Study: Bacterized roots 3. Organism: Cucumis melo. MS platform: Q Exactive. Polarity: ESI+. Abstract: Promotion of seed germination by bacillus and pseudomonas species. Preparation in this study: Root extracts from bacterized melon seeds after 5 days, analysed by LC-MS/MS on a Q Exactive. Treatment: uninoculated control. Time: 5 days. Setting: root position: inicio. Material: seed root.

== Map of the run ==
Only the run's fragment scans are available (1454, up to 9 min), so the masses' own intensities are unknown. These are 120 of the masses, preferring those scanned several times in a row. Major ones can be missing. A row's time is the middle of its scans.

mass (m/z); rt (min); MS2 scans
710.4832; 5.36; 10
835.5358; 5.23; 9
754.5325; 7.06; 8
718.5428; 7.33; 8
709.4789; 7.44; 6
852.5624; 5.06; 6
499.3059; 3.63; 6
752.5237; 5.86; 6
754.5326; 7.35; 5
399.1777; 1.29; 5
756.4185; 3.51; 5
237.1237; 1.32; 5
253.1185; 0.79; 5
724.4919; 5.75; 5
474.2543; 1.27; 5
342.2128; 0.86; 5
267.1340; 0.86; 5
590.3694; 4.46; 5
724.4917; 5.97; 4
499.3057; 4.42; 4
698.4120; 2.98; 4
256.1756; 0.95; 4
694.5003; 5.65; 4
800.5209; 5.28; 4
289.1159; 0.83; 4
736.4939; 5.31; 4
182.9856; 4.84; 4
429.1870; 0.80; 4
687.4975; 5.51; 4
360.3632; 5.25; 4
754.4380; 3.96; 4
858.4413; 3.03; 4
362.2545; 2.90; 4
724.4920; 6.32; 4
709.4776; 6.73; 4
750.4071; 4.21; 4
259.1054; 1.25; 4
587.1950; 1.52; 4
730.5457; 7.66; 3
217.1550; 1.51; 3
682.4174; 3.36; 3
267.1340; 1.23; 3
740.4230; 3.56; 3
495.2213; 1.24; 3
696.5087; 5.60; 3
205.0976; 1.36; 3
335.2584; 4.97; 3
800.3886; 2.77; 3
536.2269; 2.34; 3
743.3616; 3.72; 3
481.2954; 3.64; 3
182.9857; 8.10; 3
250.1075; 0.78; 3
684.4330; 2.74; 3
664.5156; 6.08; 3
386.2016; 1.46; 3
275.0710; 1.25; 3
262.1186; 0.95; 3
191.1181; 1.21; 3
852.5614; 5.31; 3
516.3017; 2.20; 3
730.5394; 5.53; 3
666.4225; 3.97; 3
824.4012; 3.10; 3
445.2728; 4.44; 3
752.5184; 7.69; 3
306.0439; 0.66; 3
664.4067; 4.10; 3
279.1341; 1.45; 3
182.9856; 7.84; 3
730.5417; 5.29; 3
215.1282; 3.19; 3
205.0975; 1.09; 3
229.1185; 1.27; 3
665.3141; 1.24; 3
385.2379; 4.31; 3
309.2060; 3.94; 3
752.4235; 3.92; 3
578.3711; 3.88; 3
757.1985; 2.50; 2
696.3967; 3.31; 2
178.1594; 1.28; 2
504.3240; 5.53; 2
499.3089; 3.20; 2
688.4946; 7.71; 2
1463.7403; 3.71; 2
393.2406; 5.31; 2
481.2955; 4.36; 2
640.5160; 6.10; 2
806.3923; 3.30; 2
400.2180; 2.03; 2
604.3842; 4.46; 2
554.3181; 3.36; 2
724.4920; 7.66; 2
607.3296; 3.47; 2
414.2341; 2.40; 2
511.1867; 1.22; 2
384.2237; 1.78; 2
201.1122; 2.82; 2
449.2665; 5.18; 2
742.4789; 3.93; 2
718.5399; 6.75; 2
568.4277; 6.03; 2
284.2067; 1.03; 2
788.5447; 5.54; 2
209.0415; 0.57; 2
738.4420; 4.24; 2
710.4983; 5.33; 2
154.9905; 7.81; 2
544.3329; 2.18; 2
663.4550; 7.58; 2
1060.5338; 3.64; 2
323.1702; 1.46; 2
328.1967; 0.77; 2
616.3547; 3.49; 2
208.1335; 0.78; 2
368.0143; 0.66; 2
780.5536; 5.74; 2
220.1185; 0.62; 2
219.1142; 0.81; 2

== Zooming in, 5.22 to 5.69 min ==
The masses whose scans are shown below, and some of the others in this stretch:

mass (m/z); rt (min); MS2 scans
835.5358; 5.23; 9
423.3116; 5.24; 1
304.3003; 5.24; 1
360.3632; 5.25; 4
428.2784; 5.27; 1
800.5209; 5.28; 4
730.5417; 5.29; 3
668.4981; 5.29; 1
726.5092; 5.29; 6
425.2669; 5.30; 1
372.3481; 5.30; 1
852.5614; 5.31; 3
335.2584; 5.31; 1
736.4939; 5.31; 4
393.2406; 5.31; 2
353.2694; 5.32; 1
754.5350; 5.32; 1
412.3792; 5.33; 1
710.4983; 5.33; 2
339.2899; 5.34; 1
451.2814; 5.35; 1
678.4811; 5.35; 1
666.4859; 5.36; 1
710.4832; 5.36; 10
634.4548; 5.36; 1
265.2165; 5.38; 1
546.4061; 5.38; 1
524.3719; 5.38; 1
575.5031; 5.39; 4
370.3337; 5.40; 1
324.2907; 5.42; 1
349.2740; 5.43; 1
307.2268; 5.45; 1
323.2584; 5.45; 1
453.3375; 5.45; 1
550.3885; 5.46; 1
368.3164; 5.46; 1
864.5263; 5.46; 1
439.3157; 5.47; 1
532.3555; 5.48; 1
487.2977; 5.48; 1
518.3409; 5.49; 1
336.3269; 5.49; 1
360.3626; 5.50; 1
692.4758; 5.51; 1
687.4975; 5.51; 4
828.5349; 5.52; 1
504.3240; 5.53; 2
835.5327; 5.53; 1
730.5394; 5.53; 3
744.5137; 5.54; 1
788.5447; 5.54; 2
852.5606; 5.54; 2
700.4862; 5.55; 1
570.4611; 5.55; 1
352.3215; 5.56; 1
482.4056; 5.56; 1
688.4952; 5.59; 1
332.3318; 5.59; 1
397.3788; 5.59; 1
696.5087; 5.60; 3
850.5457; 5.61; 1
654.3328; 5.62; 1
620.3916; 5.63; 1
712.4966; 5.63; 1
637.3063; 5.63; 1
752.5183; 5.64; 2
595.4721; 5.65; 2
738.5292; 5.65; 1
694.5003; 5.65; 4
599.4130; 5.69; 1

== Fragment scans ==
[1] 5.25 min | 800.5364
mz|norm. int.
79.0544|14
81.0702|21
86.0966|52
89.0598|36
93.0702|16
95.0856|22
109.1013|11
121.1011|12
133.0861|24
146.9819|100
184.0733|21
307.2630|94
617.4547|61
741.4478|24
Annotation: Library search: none. No formula scored well. Fragments with one fitting formula: 133.0861 C6H13O3+, 121.1011 C9H13+, 109.1013 C8H13+, 95.0856 C7H11+, 93.0702 C7H9+, 89.0598 C4H9O2+, 86.0966 C5H12N+, 81.0702 C6H9+, 79.0544 C6H7+. Possible markers: 133.0861 (polyethylene glycol unit), 89.0598 (polyethylene glycol unit).

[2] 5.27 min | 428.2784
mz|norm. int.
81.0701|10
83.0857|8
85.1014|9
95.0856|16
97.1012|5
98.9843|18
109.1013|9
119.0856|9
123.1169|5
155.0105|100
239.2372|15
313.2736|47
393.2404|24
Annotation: Probably LPA 16:0, C19H39O7P, as [M+NH4]+. Confidence 0.79.
Assigned peaks:
  m/z 393.2404 C19H38O6P+ (loss of H2O + NH3)
  m/z 239.2372 C16H31O+
  m/z 155.0105 C3H8O5P+
  m/z 123.1169 C9H15+
  m/z 119.0856 C9H11+
  m/z 109.1013 C8H13+
  m/z 98.9843 H4O4P+
  m/z 97.1012 C7H13+
  m/z 95.0856 C7H11+
  m/z 85.1014 C6H13+
  m/z 83.0857 C6H11+
  m/z 81.0701 C6H9+

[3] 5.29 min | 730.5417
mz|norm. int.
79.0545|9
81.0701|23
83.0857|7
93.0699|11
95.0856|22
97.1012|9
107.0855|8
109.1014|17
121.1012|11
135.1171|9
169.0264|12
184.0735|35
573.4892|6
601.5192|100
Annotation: Ion C40H77NO8P+, likely [M+H]+ of C40H76NO8P; structure open. Confidence 0.90. Likely class: Glycerophospholipids.
Chance of each structure for C40H73O8P [M+NH4]+:
  CCC=CCC=CCC=CCCCCCCCC(=O)OC(COC(=O)CCCCCCCCCCCCCCCCC)COP(=O)(O)OC: 0.19
  something else: 0.81
Assigned peaks:
  m/z 601.5192 C39H69O4+
  m/z 573.4892 C37H65O4+
  m/z 184.0735 C5H15NO4P+
  m/z 169.0264 C4H10O5P+
  m/z 135.1171 C10H15+
  m/z 121.1012 C9H13+
  m/z 109.1014 C8H13+
  m/z 107.0855 C8H11+
  m/z 97.1012 C7H13+
  m/z 95.0856 C7H11+
  m/z 93.0699 C7H9+
  m/z 83.0857 C6H11+
  m/z 81.0701 C6H9+
  m/z 79.0545 C6H7+

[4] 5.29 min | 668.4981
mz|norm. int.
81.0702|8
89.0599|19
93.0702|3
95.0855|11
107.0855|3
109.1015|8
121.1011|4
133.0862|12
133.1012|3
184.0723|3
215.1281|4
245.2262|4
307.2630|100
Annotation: Ion C34H70NO11+, likely [M+NH4]+ of C34H66O11; structure open. Confidence 0.71.
Chance of each structure for C34H66O11 [M+NH4]+:
  CCCCCCC(O)CC=CCCCCCCCC(=O)OCCOCCOCCOCCOCCOCCOCCOCCO (in silico): 0.12
  something else: 0.88
Assigned peaks:
  m/z 307.2630 C20H35O2+
  m/z 245.2262 C18H29+
  m/z 215.1281 C11H19O4+
  m/z 133.0862 C6H13O3+
  m/z 121.1011 C9H13+
  m/z 109.1015 C8H13+
  m/z 95.0855 C7H11+
  m/z 89.0599 C4H9O2+
  m/z 81.0702 C6H9+

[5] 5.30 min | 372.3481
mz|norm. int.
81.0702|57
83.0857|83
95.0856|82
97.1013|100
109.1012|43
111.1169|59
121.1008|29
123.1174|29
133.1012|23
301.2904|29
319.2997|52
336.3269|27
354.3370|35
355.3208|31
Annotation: Ion formula C22H46NO3+; adduct and structure open. Confidence 1.00.
Assigned peaks:
  m/z 355.3208 C22H43O3+ (loss of NH3)
  m/z 354.3370 C22H44NO2+ (loss of H2O)
  m/z 336.3269 C22H42NO+ (loss of 2 H2O)
  m/z 319.2997 C22H39O+ (loss of 2 H2O + NH3)
  m/z 301.2904 C22H37+
  m/z 133.1012 C10H13+
  m/z 123.1174 C9H15+
  m/z 121.1008 C9H13+
  m/z 111.1169 C8H15+
  m/z 109.1012 C8H13+
  m/z 97.1013 C7H13+
  m/z 95.0856 C7H11+
  m/z 83.0857 C6H11+
  m/z 81.0702 C6H9+

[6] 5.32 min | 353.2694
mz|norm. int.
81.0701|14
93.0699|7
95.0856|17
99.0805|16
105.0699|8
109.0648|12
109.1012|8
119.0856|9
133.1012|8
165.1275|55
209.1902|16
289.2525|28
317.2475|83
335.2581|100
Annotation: Level 3: related to FA 18:2;O, with +C3H4O (+56.0262 Da). Formula C21H36O4, [M+H]+. The scaffold is a hypothesis.
Assigned peaks:
  m/z 335.2581 C21H35O3+ (loss of H2O)
  m/z 317.2475 C21H33O2+ (loss of 2 H2O)
  m/z 289.2525 C20H33O+ (loss of CH2O2 + H2O)
  m/z 165.1275 C11H17O+
  m/z 133.1012 C10H13+
  m/z 119.0856 C9H11+
  m/z 109.1012 C8H13+
  m/z 105.0699 C8H9+
  m/z 99.0805 C6H11O+
  m/z 95.0856 C7H11+
  m/z 93.0699 C7H9+
  m/z 81.0701 C6H9+

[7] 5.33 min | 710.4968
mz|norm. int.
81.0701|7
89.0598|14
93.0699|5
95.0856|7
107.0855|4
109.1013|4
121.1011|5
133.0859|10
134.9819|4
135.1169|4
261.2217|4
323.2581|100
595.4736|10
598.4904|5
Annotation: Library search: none. Formula candidates: C38H68N3O9+ 0.24. Fragments with one fitting formula: 133.0859 C6H13O3+, 95.0856 C7H11+, 93.0699 C7H9+, 89.0598 C4H9O2+, 81.0701 C6H9+.

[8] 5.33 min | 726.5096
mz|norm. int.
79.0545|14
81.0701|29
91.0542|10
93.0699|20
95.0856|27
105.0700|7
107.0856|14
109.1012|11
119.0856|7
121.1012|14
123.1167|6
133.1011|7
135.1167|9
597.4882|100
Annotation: [M+NH4]+ of C40H69O8P; a weak lead is CCC=CCC=CCC=CCCCCCCCC(=O)OC(COC(=O)CCCCCCCC=CCC=CCCCCC)COP(=O)(O)OC or something close to it. Confidence 0.66. Likely class: Glycerophospholipids.
Assigned peaks:
  m/z 135.1167 C10H15+
  m/z 133.1011 C10H13+
  m/z 123.1167 C9H15+
  m/z 121.1012 C9H13+
  m/z 119.0856 C9H11+
  m/z 109.1012 C8H13+
  m/z 107.0856 C8H11+
  m/z 105.0700 C8H9+
  m/z 95.0856 C7H11+
  m/z 93.0699 C7H9+
  m/z 91.0542 C7H7+
  m/z 81.0701 C6H9+
  m/z 79.0545 C6H7+

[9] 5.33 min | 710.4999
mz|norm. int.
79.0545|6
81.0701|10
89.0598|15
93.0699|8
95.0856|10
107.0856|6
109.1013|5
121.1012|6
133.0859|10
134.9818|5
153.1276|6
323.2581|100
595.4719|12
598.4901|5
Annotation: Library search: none. Formula candidates: C43H68NO7+ 0.71. Under C43H68NO7+: fragment formulas: 595.4719 C39H63O4+, 323.2581 C20H35O3+, 153.1276 C10H17O+, 121.1012 C9H13+, 109.1013 C8H13+, 107.0856 C8H11+, 95.0856 C7H11+, 93.0699 C7H9+, 81.0701 C6H9+, 79.0545 C6H7+.

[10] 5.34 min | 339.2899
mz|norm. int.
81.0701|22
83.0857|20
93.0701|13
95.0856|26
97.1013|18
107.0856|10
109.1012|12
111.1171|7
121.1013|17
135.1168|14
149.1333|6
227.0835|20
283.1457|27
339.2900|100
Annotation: Ion formula C21H39O3+; adduct and structure open. Confidence 1.00. Likely class: Glycerolipids.
Assigned peaks:
  m/z 339.2900 C21H39O3+ (precursor)
  m/z 149.1333 C11H17+
  m/z 135.1168 C10H15+
  m/z 121.1013 C9H13+
  m/z 111.1171 C8H15+
  m/z 109.1012 C8H13+
  m/z 107.0856 C8H11+
  m/z 97.1013 C7H13+
  m/z 95.0856 C7H11+
  m/z 93.0701 C7H9+
  m/z 83.0857 C6H11+
  m/z 81.0701 C6H9+

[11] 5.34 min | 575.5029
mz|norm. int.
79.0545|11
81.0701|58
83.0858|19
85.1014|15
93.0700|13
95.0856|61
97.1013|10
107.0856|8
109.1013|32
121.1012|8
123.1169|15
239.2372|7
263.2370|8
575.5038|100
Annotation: Ion formula probably C37H67O4+. The call may need more than this one scan. Confidence 0.51.
Assigned peaks:
  m/z 575.5038 C37H67O4+ (precursor)
  m/z 263.2370 C18H31O+
  m/z 239.2372 C16H31O+
  m/z 123.1169 C9H15+
  m/z 121.1012 C9H13+
  m/z 109.1013 C8H13+
  m/z 107.0856 C8H11+
  m/z 97.1013 C7H13+
  m/z 95.0856 C7H11+
  m/z 93.0700 C7H9+
  m/z 85.1014 C6H13+
  m/z 83.0858 C6H11+
  m/z 81.0701 C6H9+
  m/z 79.0545 C6H7+

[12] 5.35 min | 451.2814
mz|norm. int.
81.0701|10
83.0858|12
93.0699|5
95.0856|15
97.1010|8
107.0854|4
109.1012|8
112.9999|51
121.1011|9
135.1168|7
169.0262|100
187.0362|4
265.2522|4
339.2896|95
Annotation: [M+H]+ of C22H43O7P; a weak lead is CCCCCCCCC=CCCCCCCCC(=O)OCC(O)COP(=O)(O)OC or something close to it. Confidence 0.63. Likely class: Glycerophospholipids.
Assigned peaks:
  m/z 339.2896 C21H39O3+
  m/z 265.2522 C18H33O+
  m/z 169.0262 C4H10O5P+
  m/z 135.1168 C10H15+
  m/z 121.1011 C9H13+
  m/z 112.9999 CH6O4P+
  m/z 109.1012 C8H13+
  m/z 107.0854 C8H11+
  m/z 97.1010 C7H13+
  m/z 95.0856 C7H11+
  m/z 93.0699 C7H9+
  m/z 83.0858 C6H11+
  m/z 81.0701 C6H9+

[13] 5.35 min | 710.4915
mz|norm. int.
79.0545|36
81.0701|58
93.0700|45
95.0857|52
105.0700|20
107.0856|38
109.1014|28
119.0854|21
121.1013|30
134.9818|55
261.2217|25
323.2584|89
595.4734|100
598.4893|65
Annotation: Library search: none. No formula scored well. Fragments with one fitting formula: 121.1013 C9H13+, 119.0854 C9H11+, 109.1014 C8H13+, 107.0856 C8H11+, 105.0700 C8H9+, 95.0857 C7H11+, 93.0700 C7H9+, 81.0701 C6H9+, 79.0545 C6H7+.

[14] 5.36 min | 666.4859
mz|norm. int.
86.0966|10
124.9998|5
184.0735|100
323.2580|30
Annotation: A weak lead: LPC 30:4, C38H70NO7P, [M+H-H2O]+. Confidence 0.63.
Assigned peaks:
  m/z 323.2580 C20H35O3+
  m/z 184.0735 C5H15NO4P+
  m/z 124.9998 C2H6O4P+
  m/z 86.0966 C5H12N+

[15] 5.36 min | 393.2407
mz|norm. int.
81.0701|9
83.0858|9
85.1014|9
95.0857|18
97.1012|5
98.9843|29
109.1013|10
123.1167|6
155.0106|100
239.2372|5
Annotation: Comes out with scan 2, and together they fit one molecule, C19H39O7P, as [M+NH4]+ there and [M+H-H2O]+ here. So this ion is probably C19H38O6P+.
Assigned peaks:
  m/z 239.2372 C16H31O+
  m/z 155.0106 C3H8O5P+
  m/z 123.1167 C9H15+
  m/z 109.1013 C8H13+
  m/z 98.9843 H4O4P+
  m/z 97.1012 C7H13+
  m/z 95.0857 C7H11+
  m/z 85.1014 C6H13+
  m/z 83.0858 C6H11+
  m/z 81.0701 C6H9+

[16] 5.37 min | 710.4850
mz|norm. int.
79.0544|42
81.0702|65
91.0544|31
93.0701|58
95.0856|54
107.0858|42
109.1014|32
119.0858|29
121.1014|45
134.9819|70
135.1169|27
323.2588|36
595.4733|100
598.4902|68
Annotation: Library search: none. No formula scored well. Fragments with one fitting formula: 135.1169 C10H15+, 121.1014 C9H13+, 119.0858 C9H11+, 109.1014 C8H13+, 107.0858 C8H11+, 95.0856 C7H11+, 93.0701 C7H9+, 91.0544 C7H7+, 81.0702 C6H9+, 79.0544 C6H7+. Possible markers: 91.0544 (benzyl or tropylium).

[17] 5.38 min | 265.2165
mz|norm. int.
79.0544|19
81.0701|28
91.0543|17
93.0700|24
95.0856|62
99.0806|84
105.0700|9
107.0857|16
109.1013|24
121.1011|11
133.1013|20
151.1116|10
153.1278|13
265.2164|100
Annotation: Ion formula C17H29O2+; adduct and structure open. Confidence 1.00.
Assigned peaks:
  m/z 265.2164 C17H29O2+ (precursor)
  m/z 153.1278 C10H17O+
  m/z 151.1116 C10H15O+
  m/z 133.1013 C10H13+
  m/z 121.1011 C9H13+
  m/z 109.1013 C8H13+
  m/z 107.0857 C8H11+
  m/z 105.0700 C8H9+
  m/z 99.0806 C6H11O+
  m/z 95.0856 C7H11+
  m/z 93.0700 C7H9+
  m/z 91.0543 C7H7+
  m/z 81.0701 C6H9+
  m/z 79.0544 C6H7+

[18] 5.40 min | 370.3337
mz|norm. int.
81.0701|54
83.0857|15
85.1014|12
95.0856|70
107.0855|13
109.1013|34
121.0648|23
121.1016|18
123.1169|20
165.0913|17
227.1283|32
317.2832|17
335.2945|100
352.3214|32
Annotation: Ion formula C22H44NO3+; adduct and structure open. Confidence 0.99.
Assigned peaks:
  m/z 352.3214 C22H42NO2+ (loss of H2O)
  m/z 335.2945 C22H39O2+ (loss of H2O + NH3)
  m/z 317.2832 C22H37O+ (loss of 2 H2O + NH3)
  m/z 165.0913 C10H13O2+
  m/z 123.1169 C9H15+
  m/z 121.1016 C9H13+
  m/z 121.0648 C8H9O+
  m/z 109.1013 C8H13+
  m/z 107.0855 C8H11+
  m/z 95.0856 C7H11+
  m/z 85.1014 C6H13+
  m/z 83.0857 C6H11+
  m/z 81.0701 C6H9+

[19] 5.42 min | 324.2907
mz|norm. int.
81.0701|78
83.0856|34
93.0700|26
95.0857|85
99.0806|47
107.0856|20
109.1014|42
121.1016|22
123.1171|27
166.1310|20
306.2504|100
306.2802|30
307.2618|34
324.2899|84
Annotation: Ion formula C20H38NO2+; adduct and structure open. Confidence 1.00.
Assigned peaks:
  m/z 324.2899 C20H38NO2+ (precursor)
  m/z 306.2802 C20H36NO+ (loss of H2O)
  m/z 123.1171 C9H15+
  m/z 121.1016 C9H13+
  m/z 109.1014 C8H13+
  m/z 107.0856 C8H11+
  m/z 99.0806 C6H11O+
  m/z 95.0857 C7H11+
  m/z 93.0700 C7H9+
  m/z 83.0856 C6H11+
  m/z 81.0701 C6H9+

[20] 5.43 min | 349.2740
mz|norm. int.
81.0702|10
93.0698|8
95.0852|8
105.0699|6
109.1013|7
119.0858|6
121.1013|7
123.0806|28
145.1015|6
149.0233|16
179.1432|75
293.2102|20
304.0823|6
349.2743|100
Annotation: Ion formula C22H37O3+; adduct and structure open. Confidence 0.97.
Assigned peaks:
  m/z 349.2743 C22H37O3+ (precursor)
  m/z 293.2102 C18H29O3+ (loss of C4H8)
  m/z 179.1432 C12H19O+
  m/z 145.1015 C11H13+
  m/z 123.0806 C8H11O+
  m/z 121.1013 C9H13+
  m/z 119.0858 C9H11+
  m/z 109.1013 C8H13+
  m/z 105.0699 C8H9+
  m/z 95.0852 C7H11+
  m/z 93.0698 C7H9+
  m/z 81.0702 C6H9+

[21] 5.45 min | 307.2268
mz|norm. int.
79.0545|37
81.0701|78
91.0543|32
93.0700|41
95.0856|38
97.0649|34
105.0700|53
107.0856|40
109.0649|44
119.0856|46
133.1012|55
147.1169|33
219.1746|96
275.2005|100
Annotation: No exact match. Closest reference: FA 18:2;O3 ([M+H-2H2O]+ 293.2111), shifted by +14.0157 (+CH2). Ion formula C19H31O3+. The scaffold is a hypothesis.
Assigned peaks:
  m/z 275.2005 C18H27O2+ (loss of CH4O)
  m/z 147.1169 C11H15+
  m/z 133.1012 C10H13+
  m/z 119.0856 C9H11+
  m/z 109.0649 C7H9O+
  m/z 107.0856 C8H11+
  m/z 105.0700 C8H9+
  m/z 97.0649 C6H9O+
  m/z 95.0856 C7H11+
  m/z 93.0700 C7H9+
  m/z 91.0543 C7H7+
  m/z 81.0701 C6H9+
  m/z 79.0545 C6H7+

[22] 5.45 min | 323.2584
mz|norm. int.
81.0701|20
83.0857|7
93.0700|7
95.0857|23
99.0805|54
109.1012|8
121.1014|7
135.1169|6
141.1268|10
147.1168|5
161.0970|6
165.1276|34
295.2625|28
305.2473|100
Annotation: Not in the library, but it fragments like FA 18:2;O offset by +26.0157 = +C2H2. Ion C20H35O3+, neutral C20H34O3. The scaffold is a hypothesis.
Assigned peaks:
  m/z 305.2473 C20H33O2+ (loss of H2O)
  m/z 165.1276 C11H17O+
  m/z 147.1168 C11H15+
  m/z 135.1169 C10H15+
  m/z 121.1014 C9H13+
  m/z 109.1012 C8H13+
  m/z 99.0805 C6H11O+
  m/z 95.0857 C7H11+
  m/z 93.0700 C7H9+
  m/z 83.0857 C6H11+
  m/z 81.0701 C6H9+

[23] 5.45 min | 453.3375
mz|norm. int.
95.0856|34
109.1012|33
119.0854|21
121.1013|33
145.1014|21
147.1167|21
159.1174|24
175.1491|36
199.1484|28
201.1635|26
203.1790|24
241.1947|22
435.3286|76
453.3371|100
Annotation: Ion formula C30H45O3+; adduct and structure open. Confidence 1.00.
Assigned peaks:
  m/z 453.3371 C30H45O3+ (precursor)
  m/z 241.1947 C18H25+
  m/z 203.1790 C15H23+
  m/z 201.1635 C15H21+
  m/z 199.1484 C15H19+
  m/z 175.1491 C13H19+
  m/z 159.1174 C12H15+
  m/z 147.1167 C11H15+
  m/z 145.1014 C11H13+
  m/z 121.1013 C9H13+
  m/z 119.0854 C9H11+
  m/z 109.1012 C8H13+
  m/z 95.0856 C7H11+

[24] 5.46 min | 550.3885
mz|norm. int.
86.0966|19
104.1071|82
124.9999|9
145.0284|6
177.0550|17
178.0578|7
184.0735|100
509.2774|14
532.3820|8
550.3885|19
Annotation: Fragments are those of a lysophosphatidylcholine. Mass fits LPC 20:1, C28H56NO7P, as [M+H]+.
Assigned peaks:
  m/z 550.3885 C28H57NO7P+ (precursor)
  m/z 184.0735 C5H15NO4P+
  m/z 177.0550 C10H9O3+
  m/z 145.0284 C9H5O2+
  m/z 124.9999 C2H6O4P+
  m/z 104.1071 C5H14NO+
  m/z 86.0966 C5H12N+

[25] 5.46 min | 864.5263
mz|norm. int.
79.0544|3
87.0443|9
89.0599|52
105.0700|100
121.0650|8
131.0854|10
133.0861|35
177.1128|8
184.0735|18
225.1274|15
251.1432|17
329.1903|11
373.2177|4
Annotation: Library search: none. No formula scored well. Fragments with one fitting formula: 133.0861 C6H13O3+, 131.0854 C10H11+, 121.0650 C8H9O+, 105.0700 C8H9+, 89.0599 C4H9O2+, 87.0443 C4H7O2+. Possible markers: 133.0861 (polyethylene glycol unit), 89.0599 (polyethylene glycol unit).

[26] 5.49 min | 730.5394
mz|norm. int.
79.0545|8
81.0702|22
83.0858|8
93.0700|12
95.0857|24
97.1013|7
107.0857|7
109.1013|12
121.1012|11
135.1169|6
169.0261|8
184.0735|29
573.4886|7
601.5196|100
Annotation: Ion formula C40H77NO8P+; adduct and structure open. Confidence 0.95. Likely class: Glycerophospholipids.
Assigned peaks:
  m/z 601.5196 C39H69O4+
  m/z 573.4886 C37H65O4+
  m/z 184.0735 C5H15NO4P+
  m/z 169.0261 C4H10O5P+
  m/z 135.1169 C10H15+
  m/z 121.1012 C9H13+
  m/z 109.1013 C8H13+
  m/z 107.0857 C8H11+
  m/z 97.1013 C7H13+
  m/z 95.0857 C7H11+
  m/z 93.0700 C7H9+
  m/z 83.0858 C6H11+
  m/z 81.0702 C6H9+
  m/z 79.0545 C6H7+

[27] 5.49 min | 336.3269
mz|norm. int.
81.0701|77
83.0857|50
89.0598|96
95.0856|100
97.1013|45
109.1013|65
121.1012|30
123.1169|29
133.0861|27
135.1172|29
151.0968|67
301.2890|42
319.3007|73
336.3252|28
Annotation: Ion formula probably C22H42NO+. Confidence 0.87.
Assigned peaks:
  m/z 336.3252 C22H42NO+ (precursor)
  m/z 319.3007 C22H39O+ (loss of NH3)
  m/z 301.2890 C22H37+ (loss of H2O + NH3)
  m/z 135.1172 C10H15+
  m/z 123.1169 C9H15+
  m/z 121.1012 C9H13+
  m/z 109.1013 C8H13+
  m/z 97.1013 C7H13+
  m/z 95.0856 C7H11+
  m/z 83.0857 C6H11+
  m/z 81.0701 C6H9+

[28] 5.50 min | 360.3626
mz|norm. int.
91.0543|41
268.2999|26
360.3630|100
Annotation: [M]+ of C25H46N: Cetalkonium, CCCCCCCCCCCCCCCC[N+](C)(C)Cc1ccccc1, or an isomer much like it. Confidence 0.97. Likely class: Benzene and substituted derivatives.
Assigned peaks:
  m/z 360.3630 C25H46N+ (precursor)
  m/z 268.2999 C18H38N+ (loss of C7H8)
  m/z 91.0543 C7H7+

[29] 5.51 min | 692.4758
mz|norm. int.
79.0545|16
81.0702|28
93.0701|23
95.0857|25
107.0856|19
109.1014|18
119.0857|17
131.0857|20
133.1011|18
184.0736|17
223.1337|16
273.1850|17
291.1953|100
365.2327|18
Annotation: Ion C39H66NO9+, likely [M+NH4]+ of C39H62O9; structure open. Confidence 0.78.
Assigned peaks:
  m/z 365.2327 C21H33O5+
  m/z 291.1953 C18H27O3+
  m/z 273.1850 C18H25O2+
  m/z 223.1337 C13H19O3+
  m/z 133.1011 C10H13+
  m/z 131.0857 C10H11+
  m/z 119.0857 C9H11+
  m/z 109.1014 C8H13+
  m/z 107.0856 C8H11+
  m/z 95.0857 C7H11+
  m/z 93.0701 C7H9+
  m/z 81.0702 C6H9+
  m/z 79.0545 C6H7+

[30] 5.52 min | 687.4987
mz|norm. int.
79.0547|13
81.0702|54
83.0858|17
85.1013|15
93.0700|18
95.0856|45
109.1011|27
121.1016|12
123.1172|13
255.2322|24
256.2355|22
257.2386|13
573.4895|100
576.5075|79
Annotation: Ion formula probably C38H72O8P+. This ion alone may not settle the call. Confidence 0.76.
Assigned peaks:
  m/z 573.4895 C37H65O4+
  m/z 255.2322 C16H31O2+
  m/z 123.1172 C9H15+
  m/z 121.1016 C9H13+
  m/z 109.1011 C8H13+
  m/z 95.0856 C7H11+
  m/z 93.0700 C7H9+
  m/z 85.1013 C6H13+
  m/z 83.0858 C6H11+
  m/z 81.0702 C6H9+
  m/z 79.0547 C6H7+

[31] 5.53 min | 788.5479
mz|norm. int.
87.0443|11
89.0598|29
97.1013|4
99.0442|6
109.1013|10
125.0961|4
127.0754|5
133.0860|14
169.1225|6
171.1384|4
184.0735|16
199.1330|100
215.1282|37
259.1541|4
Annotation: Probably PS 36:2, C42H78NO10P, as [M+H]+. Confidence 0.74.
Assigned peaks:
  m/z 259.1541 C13H23O5+
  m/z 215.1282 C11H19O4+
  m/z 199.1330 C11H19O3+
  m/z 184.0735 C5H15NO4P+
  m/z 171.1384 C10H19O2+
  m/z 169.1225 C10H17O2+
  m/z 127.0754 C7H11O2+
  m/z 109.1013 C8H13+
  m/z 99.0442 C5H7O2+
  m/z 97.1013 C7H13+
  m/z 87.0443 C4H7O2+

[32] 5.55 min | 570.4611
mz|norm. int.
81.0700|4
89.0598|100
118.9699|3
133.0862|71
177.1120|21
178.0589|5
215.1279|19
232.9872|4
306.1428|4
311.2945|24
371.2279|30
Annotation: Ion C29H64NO9+, likely [M+NH4]+ of C29H60O9; structure open. Confidence 0.93. Likely class: Organooxygen compounds.
Chance of each structure for C29H60O9 [M+NH4]+:
  CCCCCCCCCCCC(C)OCCOCCOCCOCCOCCOCCOCCOCCO: 0.26
  CCCCCCCCCCCCCOCCOCCOCCOCCOCCOCCOCCOCCO: 0.14
  CCCCCCCCCCC(CC)OCCOCCOCCOCCOCCOCCOCCOCCO (in silico): 0.04
  CCCCCCC(CCCCCC)OCCOCCOCCOCCOCCOCCOCCOCCO (in silico): 0.03
  something else: 0.53
Assigned peaks:
  m/z 371.2279 C16H35O9+
  m/z 311.2945 C20H39O2+
  m/z 215.1279 C11H19O4+
  m/z 177.1120 C8H17O4+
  m/z 133.0862 C6H13O3+
  m/z 89.0598 C4H9O2+
  m/z 81.0700 C6H9+

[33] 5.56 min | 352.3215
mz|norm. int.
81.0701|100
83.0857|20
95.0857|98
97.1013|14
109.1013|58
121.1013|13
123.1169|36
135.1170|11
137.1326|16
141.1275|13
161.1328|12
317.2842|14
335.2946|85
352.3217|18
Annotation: Ion formula C22H42NO2+; adduct and structure open. Confidence 1.00.
Assigned peaks:
  m/z 352.3217 C22H42NO2+ (precursor)
  m/z 335.2946 C22H39O2+ (loss of NH3)
  m/z 317.2842 C22H37O+ (loss of H2O + NH3)
  m/z 161.1328 C12H17+
  m/z 141.1275 C9H17O+
  m/z 137.1326 C10H17+
  m/z 135.1170 C10H15+
  m/z 123.1169 C9H15+
  m/z 121.1013 C9H13+
  m/z 109.1013 C8H13+
  m/z 97.1013 C7H13+
  m/z 95.0857 C7H11+
  m/z 83.0857 C6H11+
  m/z 81.0701 C6H9+

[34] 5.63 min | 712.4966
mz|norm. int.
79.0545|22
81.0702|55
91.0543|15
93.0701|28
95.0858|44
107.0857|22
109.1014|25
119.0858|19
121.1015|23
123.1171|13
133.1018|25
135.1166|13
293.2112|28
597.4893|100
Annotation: Ion formula C39H71NO8P+; adduct and structure open. Confidence 0.93. Likely class: Glycerophospholipids.
Assigned peaks:
  m/z 293.2112 C18H29O3+
  m/z 135.1166 C10H15+
  m/z 133.1018 C10H13+
  m/z 123.1171 C9H15+
  m/z 121.1015 C9H13+
  m/z 119.0858 C9H11+
  m/z 109.1014 C8H13+
  m/z 107.0857 C8H11+
  m/z 95.0858 C7H11+
  m/z 93.0701 C7H9+
  m/z 91.0543 C7H7+
  m/z 81.0702 C6H9+
  m/z 79.0545 C6H7+

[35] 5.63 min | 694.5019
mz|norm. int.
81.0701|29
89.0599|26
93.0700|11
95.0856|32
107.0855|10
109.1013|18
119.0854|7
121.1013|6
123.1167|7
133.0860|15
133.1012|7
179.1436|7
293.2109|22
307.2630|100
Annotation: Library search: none. Formula candidates: C36H73NO9P+ 0.82. Top candidate: [M+H]+ of C36H72NO9P. Under C36H73NO9P+: fragments: 307.2630 C20H35O2+, 293.2109 C18H29O3+, 179.1436 C12H19O+, 133.1012 C10H13+, 123.1167 C9H15+, 121.1013 C9H13+, 119.0854 C9H11+, 109.1013 C8H13+, 107.0855 C8H11+, 95.0856 C7H11+, 93.0700 C7H9+, 81.0701 C6H9+.

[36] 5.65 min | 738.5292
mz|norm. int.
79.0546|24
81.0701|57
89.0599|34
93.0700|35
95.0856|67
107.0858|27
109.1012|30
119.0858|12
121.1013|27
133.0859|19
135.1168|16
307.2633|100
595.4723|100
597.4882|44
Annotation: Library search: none. Formula candidates: C38H77NO10P+ 0.75. Top candidate: [M+H]+ of C38H76NO10P. Under C38H77NO10P+: fragment formulas: 307.2633 C20H35O2+, 135.1168 C10H15+, 121.1013 C9H13+, 119.0858 C9H11+, 109.1012 C8H13+, 107.0858 C8H11+, 95.0856 C7H11+, 93.0700 C7H9+, 81.0701 C6H9+, 79.0546 C6H7+.

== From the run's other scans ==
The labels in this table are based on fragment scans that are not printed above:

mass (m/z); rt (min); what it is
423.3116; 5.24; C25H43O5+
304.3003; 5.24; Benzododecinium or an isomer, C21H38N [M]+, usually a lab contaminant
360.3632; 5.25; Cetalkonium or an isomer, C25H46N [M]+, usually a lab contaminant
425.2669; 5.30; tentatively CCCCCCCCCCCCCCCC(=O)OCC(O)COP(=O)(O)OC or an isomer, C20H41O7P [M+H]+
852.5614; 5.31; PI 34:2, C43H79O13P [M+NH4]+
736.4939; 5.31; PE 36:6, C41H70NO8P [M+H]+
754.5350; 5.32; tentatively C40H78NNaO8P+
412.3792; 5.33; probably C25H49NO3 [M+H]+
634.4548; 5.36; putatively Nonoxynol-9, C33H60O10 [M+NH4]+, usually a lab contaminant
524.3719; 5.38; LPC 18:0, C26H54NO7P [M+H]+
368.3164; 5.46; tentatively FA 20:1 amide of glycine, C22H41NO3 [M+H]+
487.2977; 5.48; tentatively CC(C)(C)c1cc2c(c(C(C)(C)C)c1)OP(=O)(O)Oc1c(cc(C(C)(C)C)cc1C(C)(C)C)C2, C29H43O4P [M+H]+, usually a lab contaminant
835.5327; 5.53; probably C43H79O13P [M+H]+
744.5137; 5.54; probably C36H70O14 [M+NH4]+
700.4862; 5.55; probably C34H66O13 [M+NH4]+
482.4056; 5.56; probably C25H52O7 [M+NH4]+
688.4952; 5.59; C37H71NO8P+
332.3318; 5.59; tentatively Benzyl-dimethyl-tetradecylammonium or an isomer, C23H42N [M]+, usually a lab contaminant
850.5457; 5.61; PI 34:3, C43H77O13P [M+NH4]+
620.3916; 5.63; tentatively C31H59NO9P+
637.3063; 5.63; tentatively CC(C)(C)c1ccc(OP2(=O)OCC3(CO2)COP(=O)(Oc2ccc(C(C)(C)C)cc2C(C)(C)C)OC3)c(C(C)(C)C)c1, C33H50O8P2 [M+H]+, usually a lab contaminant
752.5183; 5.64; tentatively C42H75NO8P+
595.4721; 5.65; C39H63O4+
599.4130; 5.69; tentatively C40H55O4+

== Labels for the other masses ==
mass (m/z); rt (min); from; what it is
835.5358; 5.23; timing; probably [M+H]+ of the molecule that gives 852.5614 (PI 34:2)
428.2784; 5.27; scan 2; likely LPA 16:0, C19H39O7P [M+NH4]+
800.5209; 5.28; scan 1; unlabelled
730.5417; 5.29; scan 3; probably C40H76NO8P [M+H]+
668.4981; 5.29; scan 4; probably C34H66O11 [M+NH4]+
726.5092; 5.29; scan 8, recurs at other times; tentatively CCC=CCC=CCC=CCCCCCCCC(=O)OC(COC(=O)CCCCCCCC=CCC=CCCCCC)COP(=O)(O)OC or an isomer, C40H69O8P [M+NH4]+ (perhaps background, or a peak's tail)
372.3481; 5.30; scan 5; C22H46NO3+
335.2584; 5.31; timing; probably [M+H-H2O]+ of the molecule that gives 353.2694 (C21H36O4)
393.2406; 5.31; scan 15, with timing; probably [M+H-H2O]+ of the molecule that gives 428.2784 (likely LPA 16:0)
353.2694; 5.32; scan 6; probably C21H36O4 [M+H]+
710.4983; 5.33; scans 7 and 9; unlabelled
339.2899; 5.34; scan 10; C21H39O3+
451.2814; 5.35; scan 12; tentatively CCCCCCCCC=CCCCCCCCC(=O)OCC(O)COP(=O)(O)OC or an isomer, C22H43O7P [M+H]+
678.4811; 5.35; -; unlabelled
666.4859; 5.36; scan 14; tentatively LPC 30:4, C38H70NO7P [M+H-H2O]+
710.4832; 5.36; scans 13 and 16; unlabelled
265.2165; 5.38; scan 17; C17H29O2+
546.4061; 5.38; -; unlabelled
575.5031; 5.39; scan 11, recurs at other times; tentatively C37H67O4+ (perhaps background, or a peak's tail)
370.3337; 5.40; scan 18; C22H44NO3+
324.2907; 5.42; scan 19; C20H38NO2+
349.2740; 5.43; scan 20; C22H37O3+
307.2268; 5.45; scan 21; C19H31O3+
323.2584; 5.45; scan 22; C20H35O3+
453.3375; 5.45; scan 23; C30H45O3+
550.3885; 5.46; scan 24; LPC 20:1, C28H56NO7P [M+H]+
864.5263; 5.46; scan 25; unlabelled
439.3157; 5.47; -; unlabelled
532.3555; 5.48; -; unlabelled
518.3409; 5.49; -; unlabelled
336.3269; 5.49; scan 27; tentatively C22H42NO+
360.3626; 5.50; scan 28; Cetalkonium or an isomer, C25H46N [M]+, usually a lab contaminant
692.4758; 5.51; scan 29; probably C39H62O9 [M+NH4]+
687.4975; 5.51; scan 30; tentatively C38H72O8P+
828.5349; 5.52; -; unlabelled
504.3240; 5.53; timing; probably [M+NH4]+ of the molecule that gives 487.2977 (C29H43O4P), usually a lab contaminant
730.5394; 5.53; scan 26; C40H77NO8P+
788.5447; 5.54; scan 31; likely PS 36:2, C42H78NO10P [M+H]+
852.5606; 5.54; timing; probably [M+NH4]+ of the molecule that gives 835.5327 (C43H79O13P)
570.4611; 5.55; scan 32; probably C29H60O9 [M+NH4]+
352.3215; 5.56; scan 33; C22H42NO2+
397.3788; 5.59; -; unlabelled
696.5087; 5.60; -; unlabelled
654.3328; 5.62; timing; probably [M+NH4]+ of the molecule that gives 637.3063 (C33H50O8P2), usually a lab contaminant
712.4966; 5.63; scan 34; C39H71NO8P+
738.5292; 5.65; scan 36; unlabelled
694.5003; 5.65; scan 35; unlabelled

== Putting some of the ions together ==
- At 5.27 min, 2 masses probably come from one molecule, likely LPA 16:0 (C19H39O7P): 428.2784 [M+NH4]+ and 393.2406 [M+H-H2O]+.
- At 5.31 min, 2 masses probably come from one molecule, PI 34:2 (C43H79O13P): 852.5614 [M+NH4]+ and 835.5358 [M+H]+.
- At 5.32 min, 2 masses probably come from one molecule, C21H36O4: 353.2694 [M+H]+ and 335.2584 [M+H-H2O]+.
- At 5.48 min, 2 masses probably come from one molecule, tentatively CC(C)(C)c1cc2c(c(C(C)(C)C)c1)OP(=O)(O)Oc1c(cc(C(C)(C)C)cc1C(C)(C)C)C2 (C29H43O4P), usually a lab contaminant: 487.2977 [M+H]+ and 504.3240 [M+NH4]+.
- At 5.53 min, 2 masses probably come from one molecule, C43H79O13P: 835.5327 [M+H]+ and 852.5606 [M+NH4]+.
- At 5.63 min, 2 masses probably come from one molecule, tentatively CC(C)(C)c1ccc(OP2(=O)OCC3(CO2)COP(=O)(Oc2ccc(C(C)(C)C)cc2C(C)(C)C)OC3)c(C(C)(C)C)c1 (C33H50O8P2), usually a lab contaminant: 637.3063 [M+H]+ and 654.3328 [M+NH4]+.